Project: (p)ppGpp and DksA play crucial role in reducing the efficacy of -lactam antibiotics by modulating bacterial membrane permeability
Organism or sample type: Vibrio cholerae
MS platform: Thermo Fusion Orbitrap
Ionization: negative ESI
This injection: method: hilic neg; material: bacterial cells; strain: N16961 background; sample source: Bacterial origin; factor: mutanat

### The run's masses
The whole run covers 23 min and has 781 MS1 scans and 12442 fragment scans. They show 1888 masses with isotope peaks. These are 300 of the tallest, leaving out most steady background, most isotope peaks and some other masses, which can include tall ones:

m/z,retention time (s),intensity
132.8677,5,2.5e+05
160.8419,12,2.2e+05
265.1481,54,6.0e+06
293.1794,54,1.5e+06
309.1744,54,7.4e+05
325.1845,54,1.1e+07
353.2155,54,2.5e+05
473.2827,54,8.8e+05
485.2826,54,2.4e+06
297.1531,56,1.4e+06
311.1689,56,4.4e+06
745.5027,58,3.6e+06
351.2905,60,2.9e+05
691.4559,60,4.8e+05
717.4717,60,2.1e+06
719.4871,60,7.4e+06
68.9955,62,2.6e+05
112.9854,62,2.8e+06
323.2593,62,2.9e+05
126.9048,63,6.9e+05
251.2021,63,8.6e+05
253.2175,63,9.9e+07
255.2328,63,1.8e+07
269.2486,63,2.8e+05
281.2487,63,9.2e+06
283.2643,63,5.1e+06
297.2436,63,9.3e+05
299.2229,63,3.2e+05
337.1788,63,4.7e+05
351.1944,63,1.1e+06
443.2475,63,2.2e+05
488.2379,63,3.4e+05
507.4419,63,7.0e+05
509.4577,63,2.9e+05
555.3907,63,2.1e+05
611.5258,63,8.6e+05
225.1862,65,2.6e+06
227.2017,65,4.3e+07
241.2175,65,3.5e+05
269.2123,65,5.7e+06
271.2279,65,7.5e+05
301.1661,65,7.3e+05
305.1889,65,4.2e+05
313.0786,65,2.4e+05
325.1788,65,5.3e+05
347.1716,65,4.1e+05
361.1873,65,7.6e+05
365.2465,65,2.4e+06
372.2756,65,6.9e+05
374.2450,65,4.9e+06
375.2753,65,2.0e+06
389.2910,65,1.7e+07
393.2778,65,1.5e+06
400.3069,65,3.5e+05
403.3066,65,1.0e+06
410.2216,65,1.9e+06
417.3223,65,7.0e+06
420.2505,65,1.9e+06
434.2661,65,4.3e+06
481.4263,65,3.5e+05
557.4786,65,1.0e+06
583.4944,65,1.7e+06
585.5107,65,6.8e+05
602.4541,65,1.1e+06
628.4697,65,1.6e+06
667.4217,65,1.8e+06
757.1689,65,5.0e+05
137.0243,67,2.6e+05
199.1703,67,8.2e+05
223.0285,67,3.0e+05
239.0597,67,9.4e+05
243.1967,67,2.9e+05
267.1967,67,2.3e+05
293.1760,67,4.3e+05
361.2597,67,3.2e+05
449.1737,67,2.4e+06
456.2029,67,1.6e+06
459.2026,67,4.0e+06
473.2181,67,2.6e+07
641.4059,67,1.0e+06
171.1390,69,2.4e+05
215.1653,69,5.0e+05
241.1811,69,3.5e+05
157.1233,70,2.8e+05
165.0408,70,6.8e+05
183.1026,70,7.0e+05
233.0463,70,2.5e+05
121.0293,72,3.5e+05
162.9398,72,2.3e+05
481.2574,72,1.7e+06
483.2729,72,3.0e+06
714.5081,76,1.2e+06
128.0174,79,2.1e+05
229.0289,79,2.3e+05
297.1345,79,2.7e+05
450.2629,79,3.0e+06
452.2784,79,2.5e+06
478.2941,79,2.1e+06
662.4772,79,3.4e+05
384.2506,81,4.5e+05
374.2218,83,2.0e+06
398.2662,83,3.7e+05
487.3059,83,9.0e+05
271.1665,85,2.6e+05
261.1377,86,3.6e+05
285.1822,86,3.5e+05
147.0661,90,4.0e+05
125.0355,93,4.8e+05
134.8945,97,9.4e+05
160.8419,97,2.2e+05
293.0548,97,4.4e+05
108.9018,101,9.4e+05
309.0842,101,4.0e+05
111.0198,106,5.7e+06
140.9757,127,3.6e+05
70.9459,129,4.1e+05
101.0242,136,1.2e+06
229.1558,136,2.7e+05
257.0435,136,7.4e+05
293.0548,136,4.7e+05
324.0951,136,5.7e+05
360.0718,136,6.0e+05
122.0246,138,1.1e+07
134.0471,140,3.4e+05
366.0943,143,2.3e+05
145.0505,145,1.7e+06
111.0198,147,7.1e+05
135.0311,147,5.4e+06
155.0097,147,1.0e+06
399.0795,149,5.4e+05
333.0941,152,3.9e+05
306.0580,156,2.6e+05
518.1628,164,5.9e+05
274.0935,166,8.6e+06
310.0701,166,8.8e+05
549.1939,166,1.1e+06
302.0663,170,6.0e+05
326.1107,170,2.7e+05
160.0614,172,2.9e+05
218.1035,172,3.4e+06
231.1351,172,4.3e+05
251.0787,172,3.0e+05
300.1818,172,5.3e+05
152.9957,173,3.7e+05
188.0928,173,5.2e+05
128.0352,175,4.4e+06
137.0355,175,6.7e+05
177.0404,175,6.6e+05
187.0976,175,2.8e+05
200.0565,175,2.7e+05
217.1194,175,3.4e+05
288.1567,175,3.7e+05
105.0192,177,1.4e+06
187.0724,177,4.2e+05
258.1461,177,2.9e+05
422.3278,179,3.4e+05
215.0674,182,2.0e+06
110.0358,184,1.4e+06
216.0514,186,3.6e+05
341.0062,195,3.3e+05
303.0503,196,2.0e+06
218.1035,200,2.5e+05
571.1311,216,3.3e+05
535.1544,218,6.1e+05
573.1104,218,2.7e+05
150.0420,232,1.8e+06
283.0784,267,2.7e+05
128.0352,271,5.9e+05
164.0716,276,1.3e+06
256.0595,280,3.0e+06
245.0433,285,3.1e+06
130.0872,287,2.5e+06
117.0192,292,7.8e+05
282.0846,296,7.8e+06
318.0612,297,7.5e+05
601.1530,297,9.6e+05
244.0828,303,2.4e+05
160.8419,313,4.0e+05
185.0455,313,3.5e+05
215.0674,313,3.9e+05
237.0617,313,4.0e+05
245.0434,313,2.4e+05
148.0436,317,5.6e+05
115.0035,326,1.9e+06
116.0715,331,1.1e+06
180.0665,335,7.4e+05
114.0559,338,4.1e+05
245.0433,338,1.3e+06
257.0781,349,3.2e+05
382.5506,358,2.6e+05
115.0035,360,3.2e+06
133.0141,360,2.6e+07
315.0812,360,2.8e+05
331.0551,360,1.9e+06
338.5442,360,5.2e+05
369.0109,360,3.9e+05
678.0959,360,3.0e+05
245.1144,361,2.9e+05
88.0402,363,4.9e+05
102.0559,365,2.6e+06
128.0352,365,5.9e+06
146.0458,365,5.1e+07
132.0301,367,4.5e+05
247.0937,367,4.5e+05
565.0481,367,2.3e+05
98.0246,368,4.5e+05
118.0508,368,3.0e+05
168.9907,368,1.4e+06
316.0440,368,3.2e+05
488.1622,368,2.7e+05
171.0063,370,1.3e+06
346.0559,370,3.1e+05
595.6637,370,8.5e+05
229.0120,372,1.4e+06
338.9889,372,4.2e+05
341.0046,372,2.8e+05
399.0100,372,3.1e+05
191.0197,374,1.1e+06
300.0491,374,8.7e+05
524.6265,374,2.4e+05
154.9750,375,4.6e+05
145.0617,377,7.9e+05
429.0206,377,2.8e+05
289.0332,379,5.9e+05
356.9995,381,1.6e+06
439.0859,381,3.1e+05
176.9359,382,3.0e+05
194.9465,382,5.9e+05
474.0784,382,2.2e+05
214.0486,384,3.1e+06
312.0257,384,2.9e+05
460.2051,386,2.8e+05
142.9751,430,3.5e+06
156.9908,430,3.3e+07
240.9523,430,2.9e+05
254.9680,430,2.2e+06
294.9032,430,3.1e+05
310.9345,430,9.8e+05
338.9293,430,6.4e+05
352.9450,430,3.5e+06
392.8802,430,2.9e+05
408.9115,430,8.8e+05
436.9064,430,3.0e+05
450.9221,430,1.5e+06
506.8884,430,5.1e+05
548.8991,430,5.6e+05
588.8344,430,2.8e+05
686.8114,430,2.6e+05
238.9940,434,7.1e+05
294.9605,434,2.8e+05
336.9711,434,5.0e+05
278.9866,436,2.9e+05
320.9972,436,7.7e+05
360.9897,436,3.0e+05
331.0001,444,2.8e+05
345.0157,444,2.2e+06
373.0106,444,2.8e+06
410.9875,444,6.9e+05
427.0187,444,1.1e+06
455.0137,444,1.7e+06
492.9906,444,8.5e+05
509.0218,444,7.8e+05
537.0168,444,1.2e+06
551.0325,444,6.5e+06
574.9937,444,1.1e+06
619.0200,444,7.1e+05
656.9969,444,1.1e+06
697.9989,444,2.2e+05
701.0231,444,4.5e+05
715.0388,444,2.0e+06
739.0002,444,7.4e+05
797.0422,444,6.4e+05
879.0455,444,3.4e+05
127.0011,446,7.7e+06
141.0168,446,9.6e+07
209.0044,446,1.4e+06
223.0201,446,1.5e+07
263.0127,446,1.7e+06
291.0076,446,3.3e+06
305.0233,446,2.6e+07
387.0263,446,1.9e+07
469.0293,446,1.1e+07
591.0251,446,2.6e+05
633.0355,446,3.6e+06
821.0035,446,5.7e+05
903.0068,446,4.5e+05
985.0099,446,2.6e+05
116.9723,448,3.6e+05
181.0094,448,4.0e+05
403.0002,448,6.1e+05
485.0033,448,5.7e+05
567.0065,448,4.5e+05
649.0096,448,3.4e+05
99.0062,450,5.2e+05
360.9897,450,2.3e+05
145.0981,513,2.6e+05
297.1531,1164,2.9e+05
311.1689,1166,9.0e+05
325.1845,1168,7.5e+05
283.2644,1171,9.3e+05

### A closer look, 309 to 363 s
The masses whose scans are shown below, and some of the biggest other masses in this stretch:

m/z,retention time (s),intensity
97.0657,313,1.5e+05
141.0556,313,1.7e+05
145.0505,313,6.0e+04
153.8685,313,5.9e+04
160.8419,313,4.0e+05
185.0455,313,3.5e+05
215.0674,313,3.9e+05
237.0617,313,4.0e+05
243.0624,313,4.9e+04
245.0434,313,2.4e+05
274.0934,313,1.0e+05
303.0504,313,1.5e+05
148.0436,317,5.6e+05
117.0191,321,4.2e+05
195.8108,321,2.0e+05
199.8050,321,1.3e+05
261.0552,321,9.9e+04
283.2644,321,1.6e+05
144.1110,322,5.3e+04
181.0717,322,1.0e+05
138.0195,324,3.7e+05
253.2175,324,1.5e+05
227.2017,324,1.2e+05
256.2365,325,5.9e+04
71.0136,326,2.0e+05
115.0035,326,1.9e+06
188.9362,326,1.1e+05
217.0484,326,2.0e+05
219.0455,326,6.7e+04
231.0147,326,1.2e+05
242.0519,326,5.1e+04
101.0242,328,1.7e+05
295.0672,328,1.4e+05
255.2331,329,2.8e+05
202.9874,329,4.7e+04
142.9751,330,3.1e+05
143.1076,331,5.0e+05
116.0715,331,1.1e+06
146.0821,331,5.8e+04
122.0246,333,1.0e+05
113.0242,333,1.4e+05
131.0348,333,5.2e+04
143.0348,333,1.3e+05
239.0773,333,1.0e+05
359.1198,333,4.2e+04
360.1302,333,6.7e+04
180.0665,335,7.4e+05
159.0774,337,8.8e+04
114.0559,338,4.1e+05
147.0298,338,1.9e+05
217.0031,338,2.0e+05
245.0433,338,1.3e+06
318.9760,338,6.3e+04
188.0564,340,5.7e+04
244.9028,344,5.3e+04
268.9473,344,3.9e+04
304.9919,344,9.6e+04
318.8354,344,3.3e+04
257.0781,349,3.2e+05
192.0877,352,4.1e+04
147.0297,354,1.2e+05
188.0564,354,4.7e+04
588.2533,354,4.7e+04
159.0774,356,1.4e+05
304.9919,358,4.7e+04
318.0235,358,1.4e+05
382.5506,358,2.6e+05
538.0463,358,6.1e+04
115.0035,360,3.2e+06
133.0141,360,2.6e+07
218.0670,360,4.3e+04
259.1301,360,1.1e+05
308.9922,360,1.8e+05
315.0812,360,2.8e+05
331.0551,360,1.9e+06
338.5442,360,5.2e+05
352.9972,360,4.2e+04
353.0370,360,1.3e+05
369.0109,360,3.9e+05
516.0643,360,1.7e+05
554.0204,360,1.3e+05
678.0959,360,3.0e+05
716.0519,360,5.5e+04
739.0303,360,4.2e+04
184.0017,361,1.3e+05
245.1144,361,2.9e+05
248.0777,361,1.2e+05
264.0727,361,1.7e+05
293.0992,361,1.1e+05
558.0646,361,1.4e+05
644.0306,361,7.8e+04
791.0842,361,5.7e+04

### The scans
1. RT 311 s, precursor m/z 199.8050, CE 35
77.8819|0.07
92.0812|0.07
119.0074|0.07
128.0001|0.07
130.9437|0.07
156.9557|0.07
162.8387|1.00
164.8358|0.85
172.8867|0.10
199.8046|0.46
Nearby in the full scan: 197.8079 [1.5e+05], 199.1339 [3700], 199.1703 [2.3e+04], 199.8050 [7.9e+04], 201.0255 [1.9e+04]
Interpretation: Reads as inorganic or metal-containing ion. A better scan would help confirm this.

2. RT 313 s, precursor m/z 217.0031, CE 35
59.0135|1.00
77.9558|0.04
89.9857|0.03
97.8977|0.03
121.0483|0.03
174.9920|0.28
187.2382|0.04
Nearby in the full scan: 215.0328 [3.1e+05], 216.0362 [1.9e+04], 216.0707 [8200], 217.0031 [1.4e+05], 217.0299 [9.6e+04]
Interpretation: Neutral losses: C2H2O to 174.9920. Ranked ion formulas (unconfirmed): C4H11O6P2- 0.18.

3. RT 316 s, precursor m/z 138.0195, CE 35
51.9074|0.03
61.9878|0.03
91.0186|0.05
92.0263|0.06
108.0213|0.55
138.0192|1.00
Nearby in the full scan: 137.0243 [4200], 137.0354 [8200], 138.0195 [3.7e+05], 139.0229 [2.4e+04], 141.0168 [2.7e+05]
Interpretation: Ion formula C6H4NO3-; adduct and structure open.

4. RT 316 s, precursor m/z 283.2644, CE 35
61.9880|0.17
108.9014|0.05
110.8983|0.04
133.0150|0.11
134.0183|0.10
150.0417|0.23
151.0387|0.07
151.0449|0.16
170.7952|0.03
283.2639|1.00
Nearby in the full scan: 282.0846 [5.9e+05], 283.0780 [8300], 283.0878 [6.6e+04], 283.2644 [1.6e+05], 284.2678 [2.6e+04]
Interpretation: Best ion formula, uncertain: C18H35O2-.

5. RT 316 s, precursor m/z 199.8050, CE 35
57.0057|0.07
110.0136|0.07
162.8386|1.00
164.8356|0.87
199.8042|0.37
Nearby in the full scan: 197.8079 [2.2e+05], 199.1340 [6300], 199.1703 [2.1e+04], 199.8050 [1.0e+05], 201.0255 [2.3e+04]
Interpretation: Reads as inorganic or metal-containing ion. A better scan would help confirm this.

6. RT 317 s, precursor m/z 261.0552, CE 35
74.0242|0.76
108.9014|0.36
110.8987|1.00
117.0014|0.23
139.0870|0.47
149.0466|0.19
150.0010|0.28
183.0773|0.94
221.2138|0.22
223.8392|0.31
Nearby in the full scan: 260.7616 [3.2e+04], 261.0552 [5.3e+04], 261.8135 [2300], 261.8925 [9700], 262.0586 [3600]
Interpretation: C9H13N2O5S-; most likely C9H14N2O5S as [M-H]-. No structure assigned. Class: Carboxylic acids and derivatives.
Assigned peaks:
183.0773 = C8H11N2O3-
150.0010 = C7H4NOS-
139.0870 = C7H11N2O-
117.0014 = C4H5O2S-
74.0242 = C2H4NO2-
Ranked candidates for C9H14N2O5S [M-H]-:
O=C(O)CNC(=O)C1CCSCC(C(=O)O)N1 (in silico) (0.13)
O=C(O)C(CS)NC(=O)C1CCCN1C(=O)O (in silico) (0.04)
not listed (0.83)

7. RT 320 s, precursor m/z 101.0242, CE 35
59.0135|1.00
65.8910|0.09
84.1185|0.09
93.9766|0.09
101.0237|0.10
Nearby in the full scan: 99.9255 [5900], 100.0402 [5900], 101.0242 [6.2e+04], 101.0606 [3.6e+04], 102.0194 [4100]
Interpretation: Ion formula C4H5O3-; adduct and structure open. A better scan would help confirm this.
Assigned peaks:
101.0237 = precursor
59.0135 = C2H3O2-

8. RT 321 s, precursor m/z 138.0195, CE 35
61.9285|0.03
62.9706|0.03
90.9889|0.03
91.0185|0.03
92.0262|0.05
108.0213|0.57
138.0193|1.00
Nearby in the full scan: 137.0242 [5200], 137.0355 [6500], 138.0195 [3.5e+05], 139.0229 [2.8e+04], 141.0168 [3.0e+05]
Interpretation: Ion formula C6H4NO3-; adduct and structure open.

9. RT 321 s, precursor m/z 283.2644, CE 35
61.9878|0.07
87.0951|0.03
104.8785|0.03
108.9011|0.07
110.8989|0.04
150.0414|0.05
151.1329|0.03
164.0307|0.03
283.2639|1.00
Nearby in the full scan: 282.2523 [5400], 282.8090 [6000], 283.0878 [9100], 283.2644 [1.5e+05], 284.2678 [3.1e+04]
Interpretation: Best ion formula, uncertain: C18H35O2-.

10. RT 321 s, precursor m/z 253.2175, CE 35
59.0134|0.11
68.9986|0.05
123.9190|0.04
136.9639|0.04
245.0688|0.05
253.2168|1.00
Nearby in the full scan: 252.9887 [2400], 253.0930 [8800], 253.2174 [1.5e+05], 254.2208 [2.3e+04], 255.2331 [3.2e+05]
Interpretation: Best ion formula, uncertain: C16H29O2-.
Assigned peaks:
253.2168 = precursor
68.9986 = C3HO2-
59.0134 = C2H3O2-
Ranked candidates for C16H30O2 [M-H]-:
11Z-Tetradecenyl acetate, CCC=CCCCCCCCCCCOC(C)=O (0.25)
not listed (0.75)

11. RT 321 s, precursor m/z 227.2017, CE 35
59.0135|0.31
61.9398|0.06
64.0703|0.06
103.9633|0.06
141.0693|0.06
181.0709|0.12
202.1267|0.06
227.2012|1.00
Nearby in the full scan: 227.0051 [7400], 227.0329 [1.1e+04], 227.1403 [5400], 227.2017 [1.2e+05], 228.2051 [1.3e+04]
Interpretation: Ion formula C14H27O2-; adduct and structure open.

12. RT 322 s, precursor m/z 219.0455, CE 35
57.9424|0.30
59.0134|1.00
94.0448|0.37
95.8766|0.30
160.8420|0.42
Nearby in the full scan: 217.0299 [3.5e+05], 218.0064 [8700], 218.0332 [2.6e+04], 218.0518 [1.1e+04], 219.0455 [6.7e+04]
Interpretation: Ion formula C6H14ClO6-; adduct and structure open. The selected precursor is its M+2 isotope peak.

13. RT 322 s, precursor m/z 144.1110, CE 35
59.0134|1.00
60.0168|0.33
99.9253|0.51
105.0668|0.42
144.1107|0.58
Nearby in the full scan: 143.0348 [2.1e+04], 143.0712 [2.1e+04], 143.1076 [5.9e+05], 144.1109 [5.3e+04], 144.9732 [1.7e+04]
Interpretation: Ion formula C8H15O2-; adduct and structure open. The selected precursor is its M+1 isotope peak.

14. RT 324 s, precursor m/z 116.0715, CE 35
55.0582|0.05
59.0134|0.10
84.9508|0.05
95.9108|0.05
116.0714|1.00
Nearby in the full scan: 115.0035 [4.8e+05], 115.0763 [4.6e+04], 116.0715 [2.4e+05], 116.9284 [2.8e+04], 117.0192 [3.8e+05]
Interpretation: Ion formula C5H10NO2-; adduct and structure open. A better scan would help confirm this.

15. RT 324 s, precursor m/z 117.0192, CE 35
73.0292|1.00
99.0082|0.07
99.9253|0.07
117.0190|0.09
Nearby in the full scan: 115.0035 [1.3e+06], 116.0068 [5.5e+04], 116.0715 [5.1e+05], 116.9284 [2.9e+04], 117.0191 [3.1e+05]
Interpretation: Ion formula C4H5O4-; adduct and structure open.
Assigned peaks:
117.0190 = precursor
99.0082 = C4H3O3-
73.0292 = C3H5O2-

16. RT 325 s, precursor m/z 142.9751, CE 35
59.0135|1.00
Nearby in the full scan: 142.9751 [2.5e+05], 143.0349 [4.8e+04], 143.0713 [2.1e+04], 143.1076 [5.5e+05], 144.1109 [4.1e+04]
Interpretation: Best ion formula, uncertain: C2H4ClO5-. This ion alone may not settle the call. The spectrum may be mixed.

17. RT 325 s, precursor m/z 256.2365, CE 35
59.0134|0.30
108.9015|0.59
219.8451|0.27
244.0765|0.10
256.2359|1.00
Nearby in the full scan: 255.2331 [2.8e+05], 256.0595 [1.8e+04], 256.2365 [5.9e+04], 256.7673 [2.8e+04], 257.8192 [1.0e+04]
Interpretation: Ion formula C16H31O2-; adduct and structure open. The selected precursor is its M+1 isotope peak.

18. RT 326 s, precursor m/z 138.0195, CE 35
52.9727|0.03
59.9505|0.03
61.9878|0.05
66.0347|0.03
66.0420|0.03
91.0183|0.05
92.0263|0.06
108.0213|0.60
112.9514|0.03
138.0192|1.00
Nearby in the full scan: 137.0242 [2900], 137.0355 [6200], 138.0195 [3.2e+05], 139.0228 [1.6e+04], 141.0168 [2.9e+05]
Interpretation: Ion formula C6H4NO3-; adduct and structure open.

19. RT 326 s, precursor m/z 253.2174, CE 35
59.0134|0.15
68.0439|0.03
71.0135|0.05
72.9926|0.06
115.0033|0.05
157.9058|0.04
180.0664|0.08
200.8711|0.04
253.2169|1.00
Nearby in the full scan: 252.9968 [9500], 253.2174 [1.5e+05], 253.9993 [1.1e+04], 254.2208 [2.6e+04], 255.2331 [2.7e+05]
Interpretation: Best ion formula, uncertain: C16H29O2-.

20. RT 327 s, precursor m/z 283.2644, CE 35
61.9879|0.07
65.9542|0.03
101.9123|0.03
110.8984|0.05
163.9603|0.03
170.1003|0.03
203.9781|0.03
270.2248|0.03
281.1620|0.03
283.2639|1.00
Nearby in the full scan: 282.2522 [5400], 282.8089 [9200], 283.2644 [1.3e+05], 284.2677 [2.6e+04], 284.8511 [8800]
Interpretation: Best ion formula, uncertain: C18H35O2-.

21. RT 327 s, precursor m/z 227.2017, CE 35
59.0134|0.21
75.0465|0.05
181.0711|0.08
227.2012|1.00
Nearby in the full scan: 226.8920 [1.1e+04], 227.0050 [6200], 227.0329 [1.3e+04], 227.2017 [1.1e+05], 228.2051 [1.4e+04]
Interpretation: C14H27O2-; most likely C14H28O2 as [M-H]-. No structure assigned.
Assigned peaks:
227.2012 = precursor
59.0134 = C2H3O2-
Ranked candidates for C14H28O2 [M-H]-:
Dodecyl acetate, CCCCCCCCCCCCOC(C)=O (0.22)
not listed (0.78)

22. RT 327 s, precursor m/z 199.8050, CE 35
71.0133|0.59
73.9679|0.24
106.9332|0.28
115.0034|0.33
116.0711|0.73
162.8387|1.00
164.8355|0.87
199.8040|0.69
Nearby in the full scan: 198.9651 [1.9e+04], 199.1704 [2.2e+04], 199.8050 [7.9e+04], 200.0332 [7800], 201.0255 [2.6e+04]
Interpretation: Reads as inorganic or metal-containing ion. A better scan would help confirm this.

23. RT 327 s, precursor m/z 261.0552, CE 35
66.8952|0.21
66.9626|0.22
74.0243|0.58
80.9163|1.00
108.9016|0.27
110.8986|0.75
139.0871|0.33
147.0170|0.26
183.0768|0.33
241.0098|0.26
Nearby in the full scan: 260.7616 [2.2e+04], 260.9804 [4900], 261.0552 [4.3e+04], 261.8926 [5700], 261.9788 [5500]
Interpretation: Ion formula C9H13N2O5S-; adduct and structure open. A better scan would help confirm this. Some main peaks are unassigned, so the spectrum may be mixed.

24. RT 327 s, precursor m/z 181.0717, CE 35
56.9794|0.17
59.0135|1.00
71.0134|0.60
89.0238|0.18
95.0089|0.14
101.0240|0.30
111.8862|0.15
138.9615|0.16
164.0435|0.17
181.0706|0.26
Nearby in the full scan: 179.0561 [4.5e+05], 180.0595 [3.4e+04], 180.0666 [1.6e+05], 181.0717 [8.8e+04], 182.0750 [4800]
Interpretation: Tentatively Mannitol, OCC(O)C(O)C(O)C(O)CO or a related isomer (C6H14O6, [M-H]-).
Assigned peaks:
181.0706 = precursor
101.0240 = C4H5O3-
89.0238 = C3H5O3-
71.0134 = C3H3O2-
59.0135 = C2H3O2-

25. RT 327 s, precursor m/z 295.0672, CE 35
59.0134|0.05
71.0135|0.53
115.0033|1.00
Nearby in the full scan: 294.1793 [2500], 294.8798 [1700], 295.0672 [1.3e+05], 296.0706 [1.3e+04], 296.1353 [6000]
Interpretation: C10H15O10-; most likely C10H16O10 as [M-H]-. No structure assigned.
Assigned peaks:
115.0033 = C4H3O4-
71.0135 = C3H3O2-
59.0134 = C2H3O2-
Ranked candidates for C10H16O10 [M-H]-:
O=C(O)C=CC(=O)OC(O)C(O)C(O)C(O)C(O)CO (0.14)
Malic acid-1-O-glucopyranoside, O=C(O)CC(OC1OC(CO)C(O)C(O)C1O)C(=O)O (0.07)
O=CC(OC(=O)C(O)CC(=O)O)C(O)C(O)C(O)CO (0.03)
not listed (0.76)

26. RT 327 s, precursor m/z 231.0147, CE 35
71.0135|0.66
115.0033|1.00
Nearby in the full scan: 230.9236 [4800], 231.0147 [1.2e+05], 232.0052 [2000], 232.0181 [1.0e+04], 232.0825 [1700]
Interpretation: Ion formula C8H7O8-; adduct and structure open. Class: Carboxylic acids and derivatives.
Assigned peaks:
115.0033 = C4H3O4-
71.0135 = C3H3O2-

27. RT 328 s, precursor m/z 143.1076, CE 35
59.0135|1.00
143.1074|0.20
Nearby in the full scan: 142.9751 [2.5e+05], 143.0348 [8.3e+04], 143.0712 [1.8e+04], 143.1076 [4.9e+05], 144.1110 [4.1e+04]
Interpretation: C8H15O2-; most likely C8H16O2 as [M-H]-. No structure assigned.
Assigned peaks:
143.1074 = precursor
59.0135 = C2H3O2-
Ranked candidates for C8H16O2 [M-H]-:
Hexyl acetate, CCCCCCOC(C)=O (0.25)
not listed (0.75)

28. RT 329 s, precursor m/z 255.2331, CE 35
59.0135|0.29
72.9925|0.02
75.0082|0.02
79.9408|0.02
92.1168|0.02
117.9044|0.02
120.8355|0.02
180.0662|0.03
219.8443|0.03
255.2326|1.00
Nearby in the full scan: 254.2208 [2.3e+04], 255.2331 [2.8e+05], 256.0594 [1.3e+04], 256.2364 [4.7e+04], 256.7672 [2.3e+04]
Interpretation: C16H31O2-; most likely C16H32O2 as [M-H]-. No structure assigned. A better scan would help confirm this.
Assigned peaks:
255.2326 = precursor
59.0135 = C2H3O2-
Ranked candidates for C16H32O2 [M-H]-:
tetradecan-2-yl acetate, CCCCCCCCCCCCC(C)OC(C)=O (0.05)
Tetradecyl acetate, CCCCCCCCCCCCCCOC(C)=O (0.04)
tetradecan-6-yl acetate, CCCCCCCCC(CCCCC)OC(C)=O (0.04)
tetradecan-7-yl acetate, CCCCCCCC(CCCCCC)OC(C)=O (0.03)
not listed (0.84)

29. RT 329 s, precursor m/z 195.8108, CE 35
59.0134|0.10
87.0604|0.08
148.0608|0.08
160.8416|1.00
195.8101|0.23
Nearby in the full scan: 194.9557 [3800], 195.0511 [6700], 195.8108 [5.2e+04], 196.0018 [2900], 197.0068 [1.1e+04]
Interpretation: Reads as inorganic or metal-containing ion. A better scan would help confirm this.

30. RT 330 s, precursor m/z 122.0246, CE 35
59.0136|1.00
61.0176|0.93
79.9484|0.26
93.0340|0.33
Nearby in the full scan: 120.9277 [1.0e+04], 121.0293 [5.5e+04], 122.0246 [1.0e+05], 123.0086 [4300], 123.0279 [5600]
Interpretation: Best ion formula, uncertain: C6H4NO2-. A better scan would help confirm this.

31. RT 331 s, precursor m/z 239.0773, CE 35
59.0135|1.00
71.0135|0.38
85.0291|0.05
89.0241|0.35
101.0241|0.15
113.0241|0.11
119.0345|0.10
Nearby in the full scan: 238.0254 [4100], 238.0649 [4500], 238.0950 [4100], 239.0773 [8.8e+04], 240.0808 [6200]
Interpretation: Ion formula C8H15O8-; adduct and structure open.
Assigned peaks:
119.0345 = C4H7O4-
113.0241 = C5H5O3-
101.0241 = C4H5O3-
89.0241 = C3H5O3-
85.0291 = C4H5O2-
71.0135 = C3H3O2-
59.0135 = C2H3O2-

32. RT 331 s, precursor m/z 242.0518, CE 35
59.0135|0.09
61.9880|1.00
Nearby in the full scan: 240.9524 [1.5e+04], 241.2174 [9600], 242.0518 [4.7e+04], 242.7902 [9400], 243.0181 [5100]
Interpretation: Ion formula C6H12NO9-; adduct and structure open.
Assigned peaks:
59.0135 = C2H3O2-

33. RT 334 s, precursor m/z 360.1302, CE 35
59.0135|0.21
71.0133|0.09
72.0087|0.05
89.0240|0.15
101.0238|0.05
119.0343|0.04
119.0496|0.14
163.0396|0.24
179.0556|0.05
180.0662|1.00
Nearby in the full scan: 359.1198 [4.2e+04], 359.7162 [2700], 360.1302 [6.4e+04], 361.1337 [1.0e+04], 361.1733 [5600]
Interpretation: Precursor ion composition C15H22NO9-; no structure assigned.
Assigned peaks:
180.0662 = C9H10NO3-
179.0556 = C6H11O6-
163.0396 = C9H7O3-
119.0496 = C8H7O-
119.0343 = C4H7O4-
101.0238 = C4H5O3-
89.0240 = C3H5O3-
72.0087 = C2H2NO2-
71.0133 = C3H3O2-
59.0135 = C2H3O2-

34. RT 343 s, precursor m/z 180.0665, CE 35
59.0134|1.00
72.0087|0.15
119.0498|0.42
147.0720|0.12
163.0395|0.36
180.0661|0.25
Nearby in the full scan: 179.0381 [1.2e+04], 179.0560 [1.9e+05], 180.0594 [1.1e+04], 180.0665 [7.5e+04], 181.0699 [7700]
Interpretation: Ion formula C9H10NO3-; adduct and structure open. Class: Carboxylic acids and derivatives.
Assigned peaks:
180.0661 = precursor
163.0395 = C9H7O3-
119.0498 = C8H7O-
72.0087 = C2H2NO2-
59.0134 = C2H3O2-

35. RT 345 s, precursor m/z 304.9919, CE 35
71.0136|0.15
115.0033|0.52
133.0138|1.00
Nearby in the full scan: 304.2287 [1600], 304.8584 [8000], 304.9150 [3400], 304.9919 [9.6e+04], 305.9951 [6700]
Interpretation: C6H10O12P- fits the precursor's mass; [M-H]- of C6H11O12P. Structure not assigned.
Assigned peaks:
133.0138 = C4H5O5-
115.0033 = C4H3O4-
71.0136 = C3H3O2-

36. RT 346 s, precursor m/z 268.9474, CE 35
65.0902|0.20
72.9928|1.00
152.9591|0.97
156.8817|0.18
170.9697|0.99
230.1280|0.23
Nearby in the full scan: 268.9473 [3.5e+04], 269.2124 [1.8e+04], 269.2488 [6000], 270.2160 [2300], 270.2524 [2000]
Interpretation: Neutral losses: H3PO4 to 170.9697.

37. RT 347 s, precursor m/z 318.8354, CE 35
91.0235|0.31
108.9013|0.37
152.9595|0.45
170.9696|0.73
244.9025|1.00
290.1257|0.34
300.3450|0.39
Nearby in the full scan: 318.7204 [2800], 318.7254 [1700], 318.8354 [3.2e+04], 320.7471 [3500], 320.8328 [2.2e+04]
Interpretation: Reads as inorganic or metal-containing ion.

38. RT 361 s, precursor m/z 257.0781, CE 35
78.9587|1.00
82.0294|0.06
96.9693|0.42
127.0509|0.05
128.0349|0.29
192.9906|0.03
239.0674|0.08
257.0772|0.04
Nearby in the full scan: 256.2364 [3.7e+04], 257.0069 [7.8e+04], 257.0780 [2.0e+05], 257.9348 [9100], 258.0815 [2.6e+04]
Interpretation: Ion formula C10H13N2O6-; adduct and structure open. A better scan would help confirm this. Some main peaks are unassigned, so the spectrum may be mixed.

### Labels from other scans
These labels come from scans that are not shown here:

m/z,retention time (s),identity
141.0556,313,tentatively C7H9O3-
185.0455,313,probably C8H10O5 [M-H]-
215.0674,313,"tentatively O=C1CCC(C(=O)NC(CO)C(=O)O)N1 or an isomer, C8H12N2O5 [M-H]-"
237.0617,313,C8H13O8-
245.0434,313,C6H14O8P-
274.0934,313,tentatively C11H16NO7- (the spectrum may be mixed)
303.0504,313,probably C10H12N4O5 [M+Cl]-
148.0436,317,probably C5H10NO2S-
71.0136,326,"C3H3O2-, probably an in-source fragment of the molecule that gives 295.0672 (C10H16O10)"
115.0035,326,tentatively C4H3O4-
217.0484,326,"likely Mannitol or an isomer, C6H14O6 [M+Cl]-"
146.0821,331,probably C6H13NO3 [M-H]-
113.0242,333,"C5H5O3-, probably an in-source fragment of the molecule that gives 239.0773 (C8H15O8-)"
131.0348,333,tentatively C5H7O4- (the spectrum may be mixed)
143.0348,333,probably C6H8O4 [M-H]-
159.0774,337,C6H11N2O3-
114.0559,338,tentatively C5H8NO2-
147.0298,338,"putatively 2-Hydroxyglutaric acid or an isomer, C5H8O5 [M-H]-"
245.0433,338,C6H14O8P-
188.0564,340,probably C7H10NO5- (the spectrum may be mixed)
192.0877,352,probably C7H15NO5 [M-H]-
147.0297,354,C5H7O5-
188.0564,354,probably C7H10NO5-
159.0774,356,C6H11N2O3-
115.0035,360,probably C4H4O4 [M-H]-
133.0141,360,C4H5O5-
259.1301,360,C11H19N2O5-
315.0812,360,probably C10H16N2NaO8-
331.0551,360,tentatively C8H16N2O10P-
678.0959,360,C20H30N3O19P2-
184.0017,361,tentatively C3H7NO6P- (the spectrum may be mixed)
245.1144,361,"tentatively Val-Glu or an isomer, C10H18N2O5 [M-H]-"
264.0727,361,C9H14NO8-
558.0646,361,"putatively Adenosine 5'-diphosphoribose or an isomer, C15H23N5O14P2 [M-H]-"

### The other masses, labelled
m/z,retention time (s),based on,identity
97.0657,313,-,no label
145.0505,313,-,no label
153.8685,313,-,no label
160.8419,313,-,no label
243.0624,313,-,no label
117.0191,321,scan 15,C4H5O4-
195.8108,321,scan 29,probably an inorganic or metal-containing ion
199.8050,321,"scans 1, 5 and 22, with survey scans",probably an isotope peak of 197.8079
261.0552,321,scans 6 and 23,probably C9H14N2O5S [M-H]-
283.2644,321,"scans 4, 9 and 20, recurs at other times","tentatively C18H35O2- (perhaps background, or a peak's tail)"
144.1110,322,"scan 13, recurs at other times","perhaps an isotope peak of C8H15O2- (perhaps background, or a peak's tail)"
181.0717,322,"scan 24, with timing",probably [M-H]- of the molecule that gives 217.0484 (likely Mannitol or an isomer)
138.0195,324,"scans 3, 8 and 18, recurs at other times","probably C6H4NO3- (perhaps background, or a peak's tail)"
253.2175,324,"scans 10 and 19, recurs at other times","tentatively C16H29O2- (perhaps background, or a peak's tail)"
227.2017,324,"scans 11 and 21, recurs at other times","probably C14H28O2 [M-H]- (perhaps background, or a peak's tail)"
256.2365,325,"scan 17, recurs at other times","perhaps an isotope peak of C16H31O2- (perhaps background, or a peak's tail)"
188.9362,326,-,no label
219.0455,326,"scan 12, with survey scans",probably an isotope peak of 217.0484
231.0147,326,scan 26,C8H7O8-
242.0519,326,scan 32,C6H12NO9-
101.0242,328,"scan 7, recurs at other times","probably C4H5O3- (perhaps background, or a peak's tail)"
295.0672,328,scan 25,probably C10H16O10 [M-H]-
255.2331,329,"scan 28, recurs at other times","probably C16H32O2 [M-H]- (perhaps background, or a peak's tail)"
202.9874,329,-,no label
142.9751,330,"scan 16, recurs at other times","tentatively C2H4ClO5- (the spectrum may be mixed) (perhaps background, or a peak's tail)"
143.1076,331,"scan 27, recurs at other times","probably C8H16O2 [M-H]- (perhaps background, or a peak's tail)"
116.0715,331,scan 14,probably C5H10NO2-
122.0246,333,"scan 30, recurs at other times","tentatively C6H4NO2- (perhaps background, or a peak's tail)"
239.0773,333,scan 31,C8H15O8-
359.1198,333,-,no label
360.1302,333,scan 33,C15H22NO9-
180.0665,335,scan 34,C9H10NO3-
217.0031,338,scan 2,no label
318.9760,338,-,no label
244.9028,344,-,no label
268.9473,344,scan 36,no label
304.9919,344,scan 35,probably C6H11O12P [M-H]-
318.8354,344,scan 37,probably an inorganic or metal-containing ion
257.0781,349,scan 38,probably C10H13N2O6- (the spectrum may be mixed)
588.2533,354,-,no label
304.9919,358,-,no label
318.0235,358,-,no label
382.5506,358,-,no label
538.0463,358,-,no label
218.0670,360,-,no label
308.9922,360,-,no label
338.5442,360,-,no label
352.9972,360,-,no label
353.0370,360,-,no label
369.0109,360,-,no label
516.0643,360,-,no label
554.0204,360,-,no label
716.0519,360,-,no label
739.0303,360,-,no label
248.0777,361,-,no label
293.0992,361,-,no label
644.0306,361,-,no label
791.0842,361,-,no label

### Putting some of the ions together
- At 326 s, 2 masses probably come from one molecule, likely Mannitol or an isomer (C6H14O6): 217.0484 [M+Cl]- and 181.0717 [M-H]-.
- At 328 s, 2 masses probably come from one molecule, C10H16O10: 295.0672 [M-H]- and 71.0136 fragment.